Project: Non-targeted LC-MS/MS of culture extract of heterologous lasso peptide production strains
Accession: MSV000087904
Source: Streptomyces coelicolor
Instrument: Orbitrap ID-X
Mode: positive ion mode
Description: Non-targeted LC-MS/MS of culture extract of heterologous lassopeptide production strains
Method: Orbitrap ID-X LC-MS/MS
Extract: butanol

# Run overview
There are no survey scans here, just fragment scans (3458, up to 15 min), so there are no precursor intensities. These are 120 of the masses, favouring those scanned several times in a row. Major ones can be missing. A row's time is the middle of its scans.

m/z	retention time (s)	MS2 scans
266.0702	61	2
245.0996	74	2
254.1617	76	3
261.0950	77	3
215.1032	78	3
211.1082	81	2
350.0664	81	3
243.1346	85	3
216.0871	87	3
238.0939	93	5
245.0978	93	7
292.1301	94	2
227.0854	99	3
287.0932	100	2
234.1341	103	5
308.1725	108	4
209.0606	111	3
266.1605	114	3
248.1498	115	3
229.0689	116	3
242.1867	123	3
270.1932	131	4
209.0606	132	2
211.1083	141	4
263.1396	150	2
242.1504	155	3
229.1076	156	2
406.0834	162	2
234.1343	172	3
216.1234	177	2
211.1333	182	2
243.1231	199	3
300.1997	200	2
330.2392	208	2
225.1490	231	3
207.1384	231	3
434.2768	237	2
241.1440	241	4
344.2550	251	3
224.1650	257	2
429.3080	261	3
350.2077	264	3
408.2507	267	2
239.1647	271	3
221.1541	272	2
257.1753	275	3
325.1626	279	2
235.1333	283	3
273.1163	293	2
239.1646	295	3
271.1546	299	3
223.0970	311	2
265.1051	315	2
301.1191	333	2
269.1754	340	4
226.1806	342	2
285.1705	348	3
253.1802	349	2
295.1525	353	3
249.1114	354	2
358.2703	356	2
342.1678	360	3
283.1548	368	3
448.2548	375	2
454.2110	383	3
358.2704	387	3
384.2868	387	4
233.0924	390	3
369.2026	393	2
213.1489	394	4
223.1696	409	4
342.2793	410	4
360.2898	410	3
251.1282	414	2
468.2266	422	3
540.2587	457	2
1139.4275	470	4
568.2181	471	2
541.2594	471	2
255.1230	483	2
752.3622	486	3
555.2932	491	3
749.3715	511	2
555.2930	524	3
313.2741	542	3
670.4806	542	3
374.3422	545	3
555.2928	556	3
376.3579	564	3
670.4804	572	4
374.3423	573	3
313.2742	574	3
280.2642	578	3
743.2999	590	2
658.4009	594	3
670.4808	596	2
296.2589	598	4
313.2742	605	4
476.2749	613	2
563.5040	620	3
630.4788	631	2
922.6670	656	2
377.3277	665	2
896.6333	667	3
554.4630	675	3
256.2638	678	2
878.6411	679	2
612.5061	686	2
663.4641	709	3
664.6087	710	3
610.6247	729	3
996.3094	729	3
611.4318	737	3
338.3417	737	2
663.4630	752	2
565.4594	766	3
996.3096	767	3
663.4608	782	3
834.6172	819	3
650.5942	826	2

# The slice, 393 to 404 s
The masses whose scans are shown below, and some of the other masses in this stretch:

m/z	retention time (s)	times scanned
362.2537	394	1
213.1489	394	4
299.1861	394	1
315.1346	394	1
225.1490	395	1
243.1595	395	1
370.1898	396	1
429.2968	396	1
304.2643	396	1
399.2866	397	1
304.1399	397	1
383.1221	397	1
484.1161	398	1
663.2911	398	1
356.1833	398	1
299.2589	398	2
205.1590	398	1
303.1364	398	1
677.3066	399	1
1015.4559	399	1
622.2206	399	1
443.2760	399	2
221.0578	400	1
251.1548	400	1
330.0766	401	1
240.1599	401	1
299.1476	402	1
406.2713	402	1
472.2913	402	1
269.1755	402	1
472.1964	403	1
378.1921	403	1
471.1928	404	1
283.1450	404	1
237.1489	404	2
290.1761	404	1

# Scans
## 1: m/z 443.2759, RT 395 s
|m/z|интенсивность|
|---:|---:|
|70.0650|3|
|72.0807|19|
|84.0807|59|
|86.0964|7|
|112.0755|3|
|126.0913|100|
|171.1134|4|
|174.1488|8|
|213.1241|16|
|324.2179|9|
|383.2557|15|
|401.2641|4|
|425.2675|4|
Ranked ion formulas (unconfirmed): C22H39N2O7+, score 0.74. The first would be C22H38N2O7 as [M+H]+. If C22H39N2O7+: assigned ions: 324.2179 C18H30NO4+, 213.1241 C10H17N2O3+, 174.1488 C9H20NO2+, 171.1134 C8H15N2O2+, 126.0913 C7H12NO+, 86.0964 C5H12N+, 84.0807 C5H10N+, 72.0807 C4H10N+.

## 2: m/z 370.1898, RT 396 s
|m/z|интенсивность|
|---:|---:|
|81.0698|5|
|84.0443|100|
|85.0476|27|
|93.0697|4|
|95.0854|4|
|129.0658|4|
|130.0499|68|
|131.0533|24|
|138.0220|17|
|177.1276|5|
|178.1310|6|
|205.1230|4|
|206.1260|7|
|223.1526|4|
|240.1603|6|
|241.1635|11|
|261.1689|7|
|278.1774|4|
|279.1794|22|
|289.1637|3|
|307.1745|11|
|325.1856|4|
Low-mass fragments fit 130.0499 C5H8NO3+, 84.0443 C4H6NO+. Ranked ion formulas (unconfirmed): C15H32NO7S+, score 0.20.

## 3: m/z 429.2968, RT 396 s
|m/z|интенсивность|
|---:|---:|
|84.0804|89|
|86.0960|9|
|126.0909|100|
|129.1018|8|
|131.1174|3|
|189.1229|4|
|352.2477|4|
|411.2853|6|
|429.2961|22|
Likely formula C22H40N2O6 ([M+H]+, ion C22H41N2O6+). Estimated probability 0.91.
Annotated peaks:
84.0804 = C5H10N+
86.0960 = C5H12N+
126.0909 = C7H12NO+
129.1018 = C6H13N2O+
352.2477 = C20H34NO4+ (C2H7NO2 lost)
411.2853 = C22H39N2O5+ (H2O lost)
429.2961 = C22H41N2O6+ precursor

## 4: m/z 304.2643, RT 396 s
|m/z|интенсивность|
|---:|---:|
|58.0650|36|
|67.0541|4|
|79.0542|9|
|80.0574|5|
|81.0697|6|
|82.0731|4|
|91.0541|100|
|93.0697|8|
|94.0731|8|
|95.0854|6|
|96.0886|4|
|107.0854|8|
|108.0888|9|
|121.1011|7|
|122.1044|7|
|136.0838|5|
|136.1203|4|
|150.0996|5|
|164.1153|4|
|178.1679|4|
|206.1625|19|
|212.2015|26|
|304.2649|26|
Likely formula C20H33NO ([M+H]+, ion C20H34NO+). Estimated probability 0.79.
Annotated peaks:
58.0650 = C3H8N+
79.0542 = C6H7+
81.0697 = C6H9+
91.0541 = C7H7+
93.0697 = C7H9+
95.0854 = C7H11+
107.0854 = C8H11+
121.1011 = C9H13+
212.2015 = C13H26NO+ (C7H8 lost)
304.2649 = C20H34NO+ precursor
Possible structures for C20H33NO [M+H]+ (probability):
CCC1(C)CC(CCNCc2ccccc2)(C(C)C)CCO1 (0.15)
not listed (0.85)

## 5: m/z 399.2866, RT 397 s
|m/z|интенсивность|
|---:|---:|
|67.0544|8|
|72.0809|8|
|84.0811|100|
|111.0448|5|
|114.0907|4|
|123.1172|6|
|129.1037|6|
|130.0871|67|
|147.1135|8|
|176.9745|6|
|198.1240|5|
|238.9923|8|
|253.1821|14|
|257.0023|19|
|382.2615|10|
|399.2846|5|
Low-mass fragments fit 123.1172 C9H15+, 84.0811 C5H10N+, 72.0809 C4H10N+, 67.0544 C5H7+.

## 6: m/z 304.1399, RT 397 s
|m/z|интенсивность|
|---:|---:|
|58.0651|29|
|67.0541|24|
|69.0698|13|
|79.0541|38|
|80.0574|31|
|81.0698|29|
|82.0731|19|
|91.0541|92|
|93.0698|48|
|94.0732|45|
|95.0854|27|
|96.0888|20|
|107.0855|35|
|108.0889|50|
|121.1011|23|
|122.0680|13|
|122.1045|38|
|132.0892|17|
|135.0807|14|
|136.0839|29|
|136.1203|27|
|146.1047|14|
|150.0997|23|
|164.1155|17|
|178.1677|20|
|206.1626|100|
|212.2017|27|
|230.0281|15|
Neutral losses: H3PO4 to 206.1626. Low-mass fragments fit 135.0807 C9H11O+, 107.0855 C8H11+, 95.0854 C7H11+, 93.0698 C7H9+, 91.0541 C7H7+, 81.0698 C6H9+, 79.0541 C6H7+, 69.0698 C5H9+, 67.0541 C5H7+, 58.0651 C3H8N+.

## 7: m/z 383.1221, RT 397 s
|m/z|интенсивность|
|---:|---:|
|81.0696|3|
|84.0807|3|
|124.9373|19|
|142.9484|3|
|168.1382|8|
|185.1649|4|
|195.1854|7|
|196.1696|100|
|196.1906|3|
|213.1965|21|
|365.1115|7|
Ion formula C18H20N2NaO6+; adduct and structure open. This ion alone may not settle the call. Much of the strong signal is not assigned to this ion.

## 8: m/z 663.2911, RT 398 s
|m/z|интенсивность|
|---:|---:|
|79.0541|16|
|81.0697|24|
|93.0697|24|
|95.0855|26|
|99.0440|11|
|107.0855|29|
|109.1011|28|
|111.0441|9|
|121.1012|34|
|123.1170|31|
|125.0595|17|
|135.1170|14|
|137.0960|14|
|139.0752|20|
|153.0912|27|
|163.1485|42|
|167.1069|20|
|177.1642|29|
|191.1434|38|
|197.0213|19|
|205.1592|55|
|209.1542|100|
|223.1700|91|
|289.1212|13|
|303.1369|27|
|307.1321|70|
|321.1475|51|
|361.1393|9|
Low-mass fragments fit 167.1069 C10H15O2+, 163.1485 C12H19+, 153.0912 C9H13O2+, 137.0960 C9H13O+, 135.1170 C10H15+, 125.0595 C7H9O2+, 123.1170 C9H15+, 121.1012 C9H13+, 111.0441 C6H7O2+, 109.1011 C8H13+, 107.0855 C8H11+, 99.0440 C5H7O2+, 95.0855 C7H11+, 93.0697 C7H9+, 81.0697 C6H9+, 79.0541 C6H7+.

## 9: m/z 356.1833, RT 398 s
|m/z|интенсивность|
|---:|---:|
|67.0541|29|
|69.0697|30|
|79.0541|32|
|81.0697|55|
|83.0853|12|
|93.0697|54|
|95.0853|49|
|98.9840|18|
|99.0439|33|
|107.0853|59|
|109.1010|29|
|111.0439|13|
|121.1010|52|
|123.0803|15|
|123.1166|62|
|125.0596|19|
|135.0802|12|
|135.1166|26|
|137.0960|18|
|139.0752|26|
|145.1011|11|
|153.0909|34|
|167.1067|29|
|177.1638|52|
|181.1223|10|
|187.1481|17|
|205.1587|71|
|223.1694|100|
Low-mass fragments fit 145.1011 C11H13+, 137.0960 C9H13O+, 135.1166 C10H15+, 135.0802 C9H11O+, 125.0596 C7H9O2+, 123.1166 C9H15+, 123.0803 C8H11O+, 121.1010 C9H13+, 111.0439 C6H7O2+, 109.1010 C8H13+, 107.0853 C8H11+, 99.0439 C5H7O2+, 95.0853 C7H11+, 93.0697 C7H9+, 83.0853 C6H11+, 81.0697 C6H9+, 79.0541 C6H7+, 69.0697 C5H9+, 67.0541 C5H7+. Ranked ion formulas (unconfirmed): C14H31NO7P+, score 0.33.

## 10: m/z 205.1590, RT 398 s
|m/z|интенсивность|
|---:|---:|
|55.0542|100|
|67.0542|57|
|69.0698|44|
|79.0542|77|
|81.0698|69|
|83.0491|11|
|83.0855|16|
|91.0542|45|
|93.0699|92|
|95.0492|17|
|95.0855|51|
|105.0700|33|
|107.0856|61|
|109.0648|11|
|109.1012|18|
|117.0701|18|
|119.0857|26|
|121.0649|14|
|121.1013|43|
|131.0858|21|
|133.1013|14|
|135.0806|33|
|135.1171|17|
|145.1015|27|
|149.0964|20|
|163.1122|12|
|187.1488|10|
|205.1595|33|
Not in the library, but it fragments like 4,4a-Dimethyl-6-prop-1-en-2-yl-1,3,4,5,6,7-hexahydronaphthalen-2-one (C=C(C)C1CC=C2CC(=O)CC(C)C2(C)C1) offset by -14.0157 = -CH2. That gives C14H20O ([M+H]+). Reads as one CH2 fewer (demethylated form or lower homolog).
Annotated peaks:
55.0542 = C4H7+
67.0542 = C5H7+
69.0698 = C5H9+
79.0542 = C6H7+
81.0698 = C6H9+
83.0491 = C5H7O+
83.0855 = C6H11+
91.0542 = C7H7+
93.0699 = C7H9+
95.0492 = C6H7O+
95.0855 = C7H11+
105.0700 = C8H9+
107.0856 = C8H11+ (C6H10O lost)
109.0648 = C7H9O+ (C7H12 lost)
109.1012 = C8H13+ (C6H8O lost)
117.0701 = C9H9+ (C5H12O lost)
119.0857 = C9H11+ (C5H10O lost)
121.0649 = C8H9O+ (C6H12 lost)
121.1013 = C9H13+ (C5H8O lost)
131.0858 = C10H11+ (C4H10O lost)
133.1013 = C10H13+ (C4H8O lost)
135.0806 = C9H11O+ (C5H10 lost)
135.1171 = C10H15+ (C4H6O lost)
145.1015 = C11H13+ (C3H8O lost)
149.0964 = C10H13O+ (C4H8 lost)
163.1122 = C11H15O+ (C3H6 lost)
187.1488 = C14H19+ (H2O lost)
205.1595 = C14H21O+ precursor

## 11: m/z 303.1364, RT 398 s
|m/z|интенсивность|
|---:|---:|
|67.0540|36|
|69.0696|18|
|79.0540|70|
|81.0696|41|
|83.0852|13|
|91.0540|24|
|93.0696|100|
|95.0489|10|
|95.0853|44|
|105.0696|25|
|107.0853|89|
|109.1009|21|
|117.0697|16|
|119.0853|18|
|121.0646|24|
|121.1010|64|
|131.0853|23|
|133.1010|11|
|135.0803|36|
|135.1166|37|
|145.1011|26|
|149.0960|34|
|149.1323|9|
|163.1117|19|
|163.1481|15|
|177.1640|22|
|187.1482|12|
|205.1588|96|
Neutral losses: H3PO4 to 205.1588. Low-mass fragments fit 163.1481 C12H19+, 163.1117 C11H15O+, 149.1323 C11H17+, 149.0960 C10H13O+, 145.1011 C11H13+, 135.1166 C10H15+, 135.0803 C9H11O+, 133.1010 C10H13+, 131.0853 C10H11+, 121.1010 C9H13+, 121.0646 C8H9O+, 119.0853 C9H11+, 117.0697 C9H9+, 109.1009 C8H13+, 107.0853 C8H11+, 105.0696 C8H9+, 95.0853 C7H11+, 95.0489 C6H7O+, 93.0696 C7H9+, 91.0540 C7H7+, 83.0852 C6H11+, 81.0696 C6H9+, 79.0540 C6H7+, 69.0696 C5H9+, 67.0540 C5H7+. Ranked ion formulas (unconfirmed): C14H24O5P+, score 0.14.

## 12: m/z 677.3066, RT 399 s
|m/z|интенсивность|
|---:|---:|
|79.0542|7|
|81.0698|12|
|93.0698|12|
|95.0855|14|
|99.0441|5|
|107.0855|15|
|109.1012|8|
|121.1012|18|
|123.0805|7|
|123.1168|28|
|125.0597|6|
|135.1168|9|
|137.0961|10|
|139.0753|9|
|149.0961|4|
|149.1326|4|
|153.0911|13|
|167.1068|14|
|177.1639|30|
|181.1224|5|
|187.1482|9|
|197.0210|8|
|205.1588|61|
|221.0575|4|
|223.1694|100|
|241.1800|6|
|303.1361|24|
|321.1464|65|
Low-mass fragments fit 137.0961 C9H13O+, 135.1168 C10H15+, 125.0597 C7H9O2+, 123.1168 C9H15+, 123.0805 C8H11O+, 121.1012 C9H13+, 109.1012 C8H13+, 107.0855 C8H11+, 95.0855 C7H11+, 93.0698 C7H9+, 81.0698 C6H9+, 79.0542 C6H7+.

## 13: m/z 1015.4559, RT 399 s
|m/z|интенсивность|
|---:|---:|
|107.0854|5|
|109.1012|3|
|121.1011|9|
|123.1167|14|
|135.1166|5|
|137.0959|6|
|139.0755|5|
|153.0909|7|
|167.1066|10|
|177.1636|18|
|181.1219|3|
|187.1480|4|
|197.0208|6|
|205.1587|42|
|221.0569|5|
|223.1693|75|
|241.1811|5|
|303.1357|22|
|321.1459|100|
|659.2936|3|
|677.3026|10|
Low-mass fragments fit 139.0755 C8H11O2+, 137.0959 C9H13O+, 123.1167 C9H15+, 121.1011 C9H13+, 107.0854 C8H11+.

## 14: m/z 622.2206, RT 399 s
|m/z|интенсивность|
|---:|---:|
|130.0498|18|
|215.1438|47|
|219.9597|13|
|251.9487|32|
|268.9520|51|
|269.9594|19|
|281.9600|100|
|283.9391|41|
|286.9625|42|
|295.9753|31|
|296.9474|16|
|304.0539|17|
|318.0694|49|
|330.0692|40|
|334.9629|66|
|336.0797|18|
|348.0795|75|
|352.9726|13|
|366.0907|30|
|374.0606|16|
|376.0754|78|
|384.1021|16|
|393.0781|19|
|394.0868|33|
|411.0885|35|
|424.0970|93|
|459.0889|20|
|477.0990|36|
Low-mass fragments fit 130.0498 C5H8NO3+.

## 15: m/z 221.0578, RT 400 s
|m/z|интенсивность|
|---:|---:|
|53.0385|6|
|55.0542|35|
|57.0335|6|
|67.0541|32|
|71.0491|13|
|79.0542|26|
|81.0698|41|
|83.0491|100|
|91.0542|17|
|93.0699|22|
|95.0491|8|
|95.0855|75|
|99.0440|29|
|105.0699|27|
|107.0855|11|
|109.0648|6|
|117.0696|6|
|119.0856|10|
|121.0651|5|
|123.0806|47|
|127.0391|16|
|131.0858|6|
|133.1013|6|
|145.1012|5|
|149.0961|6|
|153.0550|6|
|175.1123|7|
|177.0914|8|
Neutral losses: H3PO4 to 123.0806. Ranked ion formulas (unconfirmed): C8H14O5P+, score 0.54. The first would be C8H13O5P as [M+H]+. If C8H14O5P+: fragment formulas: 123.0806 C8H11O+, 121.0651 C8H9O+, 109.0648 C7H9O+, 107.0855 C8H11+, 105.0699 C8H9+, 99.0440 C5H7O2+, 95.0855 C7H11+, 95.0491 C6H7O+, 93.0699 C7H9+, 91.0542 C7H7+, 83.0491 C5H7O+, 81.0698 C6H9+, 79.0542 C6H7+, 71.0491 C4H7O+, 67.0541 C5H7+, 57.0335 C3H5O+, 55.0542 C4H7+, 53.0385 C4H5+.

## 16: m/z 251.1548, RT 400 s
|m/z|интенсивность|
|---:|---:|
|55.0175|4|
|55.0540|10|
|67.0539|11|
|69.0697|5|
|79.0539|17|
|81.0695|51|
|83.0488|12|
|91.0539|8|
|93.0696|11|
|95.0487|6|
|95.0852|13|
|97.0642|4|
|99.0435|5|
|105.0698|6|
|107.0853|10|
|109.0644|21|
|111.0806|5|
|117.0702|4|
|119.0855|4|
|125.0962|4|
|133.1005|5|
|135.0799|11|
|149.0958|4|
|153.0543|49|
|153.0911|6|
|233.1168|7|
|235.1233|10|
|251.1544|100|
Low-mass fragments fit 133.1005 C10H13+, 119.0855 C9H11+, 117.0702 C9H9+, 107.0853 C8H11+, 105.0698 C8H9+, 95.0852 C7H11+, 93.0696 C7H9+, 91.0539 C7H7+, 81.0695 C6H9+, 79.0539 C6H7+, 69.0697 C5H9+, 67.0539 C5H7+, 55.0540 C4H7+.

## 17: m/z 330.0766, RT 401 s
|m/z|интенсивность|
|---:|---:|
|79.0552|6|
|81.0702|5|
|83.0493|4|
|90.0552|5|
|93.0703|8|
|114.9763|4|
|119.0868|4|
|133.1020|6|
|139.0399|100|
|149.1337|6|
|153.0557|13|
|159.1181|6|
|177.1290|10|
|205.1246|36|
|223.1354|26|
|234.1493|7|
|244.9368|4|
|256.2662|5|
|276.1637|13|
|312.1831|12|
Low-mass fragments fit 93.0703 C7H9+, 90.0552 C3H8NO2+, 81.0702 C6H9+.

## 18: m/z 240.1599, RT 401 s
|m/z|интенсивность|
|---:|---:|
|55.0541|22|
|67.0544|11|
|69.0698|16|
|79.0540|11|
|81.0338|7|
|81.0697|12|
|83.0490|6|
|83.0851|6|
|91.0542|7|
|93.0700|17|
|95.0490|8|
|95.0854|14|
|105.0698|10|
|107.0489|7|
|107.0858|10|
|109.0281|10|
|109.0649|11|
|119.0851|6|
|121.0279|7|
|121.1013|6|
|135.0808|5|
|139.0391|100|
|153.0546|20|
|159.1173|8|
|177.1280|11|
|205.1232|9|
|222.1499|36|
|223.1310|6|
Ion formula C13H22NO3+; adduct and structure open. Estimated probability 1.00.
Annotated peaks:
55.0541 = C4H7+
67.0544 = C5H7+
69.0698 = C5H9+
79.0540 = C6H7+
81.0338 = C5H5O+
81.0697 = C6H9+
83.0490 = C5H7O+
83.0851 = C6H11+
91.0542 = C7H7+
93.0700 = C7H9+
95.0490 = C6H7O+
95.0854 = C7H11+
105.0698 = C8H9+
107.0489 = C7H7O+
107.0858 = C8H11+
109.0281 = C6H5O2+
109.0649 = C7H9O+
119.0851 = C9H11+
121.0279 = C7H5O2+
121.1013 = C9H13+
135.0808 = C9H11O+
139.0391 = C7H7O3+
153.0546 = C8H9O3+ (C5H13N lost)
159.1173 = C12H15+
177.1280 = C12H17O+ (CH5NO2 lost)
205.1232 = C13H17O2+ (H2O + NH3 lost)

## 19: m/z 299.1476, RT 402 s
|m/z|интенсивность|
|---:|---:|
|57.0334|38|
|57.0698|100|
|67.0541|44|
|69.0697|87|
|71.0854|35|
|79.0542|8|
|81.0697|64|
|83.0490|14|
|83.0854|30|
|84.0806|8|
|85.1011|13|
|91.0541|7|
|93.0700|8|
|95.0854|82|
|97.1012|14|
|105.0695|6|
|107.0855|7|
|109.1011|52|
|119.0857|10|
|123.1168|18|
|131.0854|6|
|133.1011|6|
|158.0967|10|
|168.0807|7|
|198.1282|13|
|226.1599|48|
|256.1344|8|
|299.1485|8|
Low-mass fragments fit 158.0967 C11H12N+, 133.1011 C10H13+, 131.0854 C10H11+, 123.1168 C9H15+, 119.0857 C9H11+, 109.1011 C8H13+, 107.0855 C8H11+, 105.0695 C8H9+, 97.1012 C7H13+, 95.0854 C7H11+, 93.0700 C7H9+, 91.0541 C7H7+, 85.1011 C6H13+, 84.0806 C5H10N+, 83.0854 C6H11+, 83.0490 C5H7O+, 81.0697 C6H9+, 79.0542 C6H7+, 71.0854 C5H11+, 69.0697 C5H9+, 67.0541 C5H7+, 57.0698 C4H9+, 57.0334 C3H5O+.

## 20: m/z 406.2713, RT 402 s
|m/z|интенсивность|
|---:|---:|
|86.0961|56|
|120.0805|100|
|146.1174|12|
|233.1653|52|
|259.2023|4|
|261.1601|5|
Likely formula C22H35N3O4 ([M+H]+, ion C22H36N3O4+). Estimated probability 0.99.
Annotated peaks:
86.0961 = C5H12N+
120.0805 = C8H10N+
146.1174 = C7H16NO2+
233.1653 = C14H21N2O+
259.2023 = C13H27N2O3+
261.1601 = C15H21N2O2+

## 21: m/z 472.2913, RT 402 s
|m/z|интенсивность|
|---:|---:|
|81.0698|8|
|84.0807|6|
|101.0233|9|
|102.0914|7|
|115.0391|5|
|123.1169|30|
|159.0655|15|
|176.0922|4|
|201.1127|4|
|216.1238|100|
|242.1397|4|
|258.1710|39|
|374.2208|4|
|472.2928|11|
Ranked ion formulas (unconfirmed): C24H42NO8+, score 0.79. If C24H42NO8+: peaks explained: 258.1710 C13H24NO4+, 216.1238 C10H18NO4+, 201.1127 C10H17O4+, 159.0655 C7H11O4+, 123.1169 C9H15+, 115.0391 C5H7O3+, 101.0233 C4H5O3+, 81.0698 C6H9+.

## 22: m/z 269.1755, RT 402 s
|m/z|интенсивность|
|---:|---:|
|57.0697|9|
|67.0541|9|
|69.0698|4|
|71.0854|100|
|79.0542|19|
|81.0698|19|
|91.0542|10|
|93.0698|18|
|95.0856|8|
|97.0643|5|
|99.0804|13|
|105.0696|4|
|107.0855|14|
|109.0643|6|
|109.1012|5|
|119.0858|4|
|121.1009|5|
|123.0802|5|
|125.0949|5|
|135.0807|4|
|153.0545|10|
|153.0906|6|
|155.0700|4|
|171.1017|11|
Best ion formula, uncertain: C15H25O4+. Estimated probability 0.86.
Annotated peaks:
57.0697 = C4H9+
67.0541 = C5H7+
69.0698 = C5H9+
71.0854 = C5H11+
79.0542 = C6H7+
81.0698 = C6H9+
91.0542 = C7H7+
93.0698 = C7H9+
95.0856 = C7H11+
97.0643 = C6H9O+
99.0804 = C6H11O+
105.0696 = C8H9+
107.0855 = C8H11+
109.0643 = C7H9O+
109.1012 = C8H13+
119.0858 = C9H11+
121.1009 = C9H13+
123.0802 = C8H11O+
153.0545 = C8H9O3+
153.0906 = C9H13O2+
171.1017 = C9H15O3+ (C6H10O lost)
Possible structures for C15H24O4 [M+H]+ (probability):
CCC(C)(C)C(=O)OC1(C)CCC2CC1(C)OC2=O (0.14)
CCC(C)(C)C(=O)OCC1CC2CC(=O)OC(C1)C2 (0.05)
not listed (0.81)

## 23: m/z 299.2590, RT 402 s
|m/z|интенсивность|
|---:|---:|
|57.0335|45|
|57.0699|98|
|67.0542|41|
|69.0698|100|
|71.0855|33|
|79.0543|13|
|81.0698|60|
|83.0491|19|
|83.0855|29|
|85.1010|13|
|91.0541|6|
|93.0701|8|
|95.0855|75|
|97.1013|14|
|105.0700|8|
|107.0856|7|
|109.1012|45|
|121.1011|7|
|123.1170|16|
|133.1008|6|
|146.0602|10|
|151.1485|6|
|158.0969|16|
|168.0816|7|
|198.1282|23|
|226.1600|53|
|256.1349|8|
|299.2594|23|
Likely the lipid MG 15:0 (C18H36O4, [M+H-H2O]+). Estimated probability 0.78.
Annotated peaks:
57.0335 = C3H5O+
57.0699 = C4H9+
67.0542 = C5H7+
69.0698 = C5H9+
71.0855 = C5H11+
79.0543 = C6H7+
81.0698 = C6H9+
83.0491 = C5H7O+
83.0855 = C6H11+
85.1010 = C6H13+
91.0541 = C7H7+
93.0701 = C7H9+
95.0855 = C7H11+
97.1013 = C7H13+
105.0700 = C8H9+
107.0856 = C8H11+
109.1012 = C8H13+
121.1011 = C9H13+
123.1170 = C9H15+
133.1008 = C10H13+
151.1485 = C11H19+
299.2594 = C18H35O3+ precursor

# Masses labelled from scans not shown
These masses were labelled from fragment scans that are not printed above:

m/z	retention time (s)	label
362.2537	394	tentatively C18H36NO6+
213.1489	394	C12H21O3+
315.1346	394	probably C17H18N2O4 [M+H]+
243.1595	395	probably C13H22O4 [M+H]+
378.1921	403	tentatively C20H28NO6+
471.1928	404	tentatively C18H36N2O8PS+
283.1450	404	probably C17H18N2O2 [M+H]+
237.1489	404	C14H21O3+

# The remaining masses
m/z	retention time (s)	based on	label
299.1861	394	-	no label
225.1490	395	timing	probably [M+H-H2O]+ of the molecule that gives 243.1595 (C13H22O4)
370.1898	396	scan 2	no label
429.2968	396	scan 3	probably C22H40N2O6 [M+H]+
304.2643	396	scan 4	probably C20H33NO [M+H]+
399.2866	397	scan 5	no label
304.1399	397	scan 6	no label
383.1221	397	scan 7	probably C18H20N2NaO6+ (the spectrum may be mixed)
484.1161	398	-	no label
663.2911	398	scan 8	no label
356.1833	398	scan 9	no label
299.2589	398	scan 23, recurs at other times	likely MG 15:0, C18H36O4 [M+H-H2O]+ (perhaps background, or a peak's tail)
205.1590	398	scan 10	probably C14H20O [M+H]+
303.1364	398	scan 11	no label
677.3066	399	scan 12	no label
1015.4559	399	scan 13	no label
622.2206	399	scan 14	no label
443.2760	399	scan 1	no label
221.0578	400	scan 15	no label
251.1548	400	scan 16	no label
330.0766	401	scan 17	no label
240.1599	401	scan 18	C13H22NO3+
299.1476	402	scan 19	no label
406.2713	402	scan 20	probably C22H35N3O4 [M+H]+
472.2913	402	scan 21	no label
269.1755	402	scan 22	tentatively C15H25O4+
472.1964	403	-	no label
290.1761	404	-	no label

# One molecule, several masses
- At 395 s, 2 masses probably come from one molecule, C13H22O4: 243.1595 [M+H]+ and 225.1490 [M+H-H2O]+.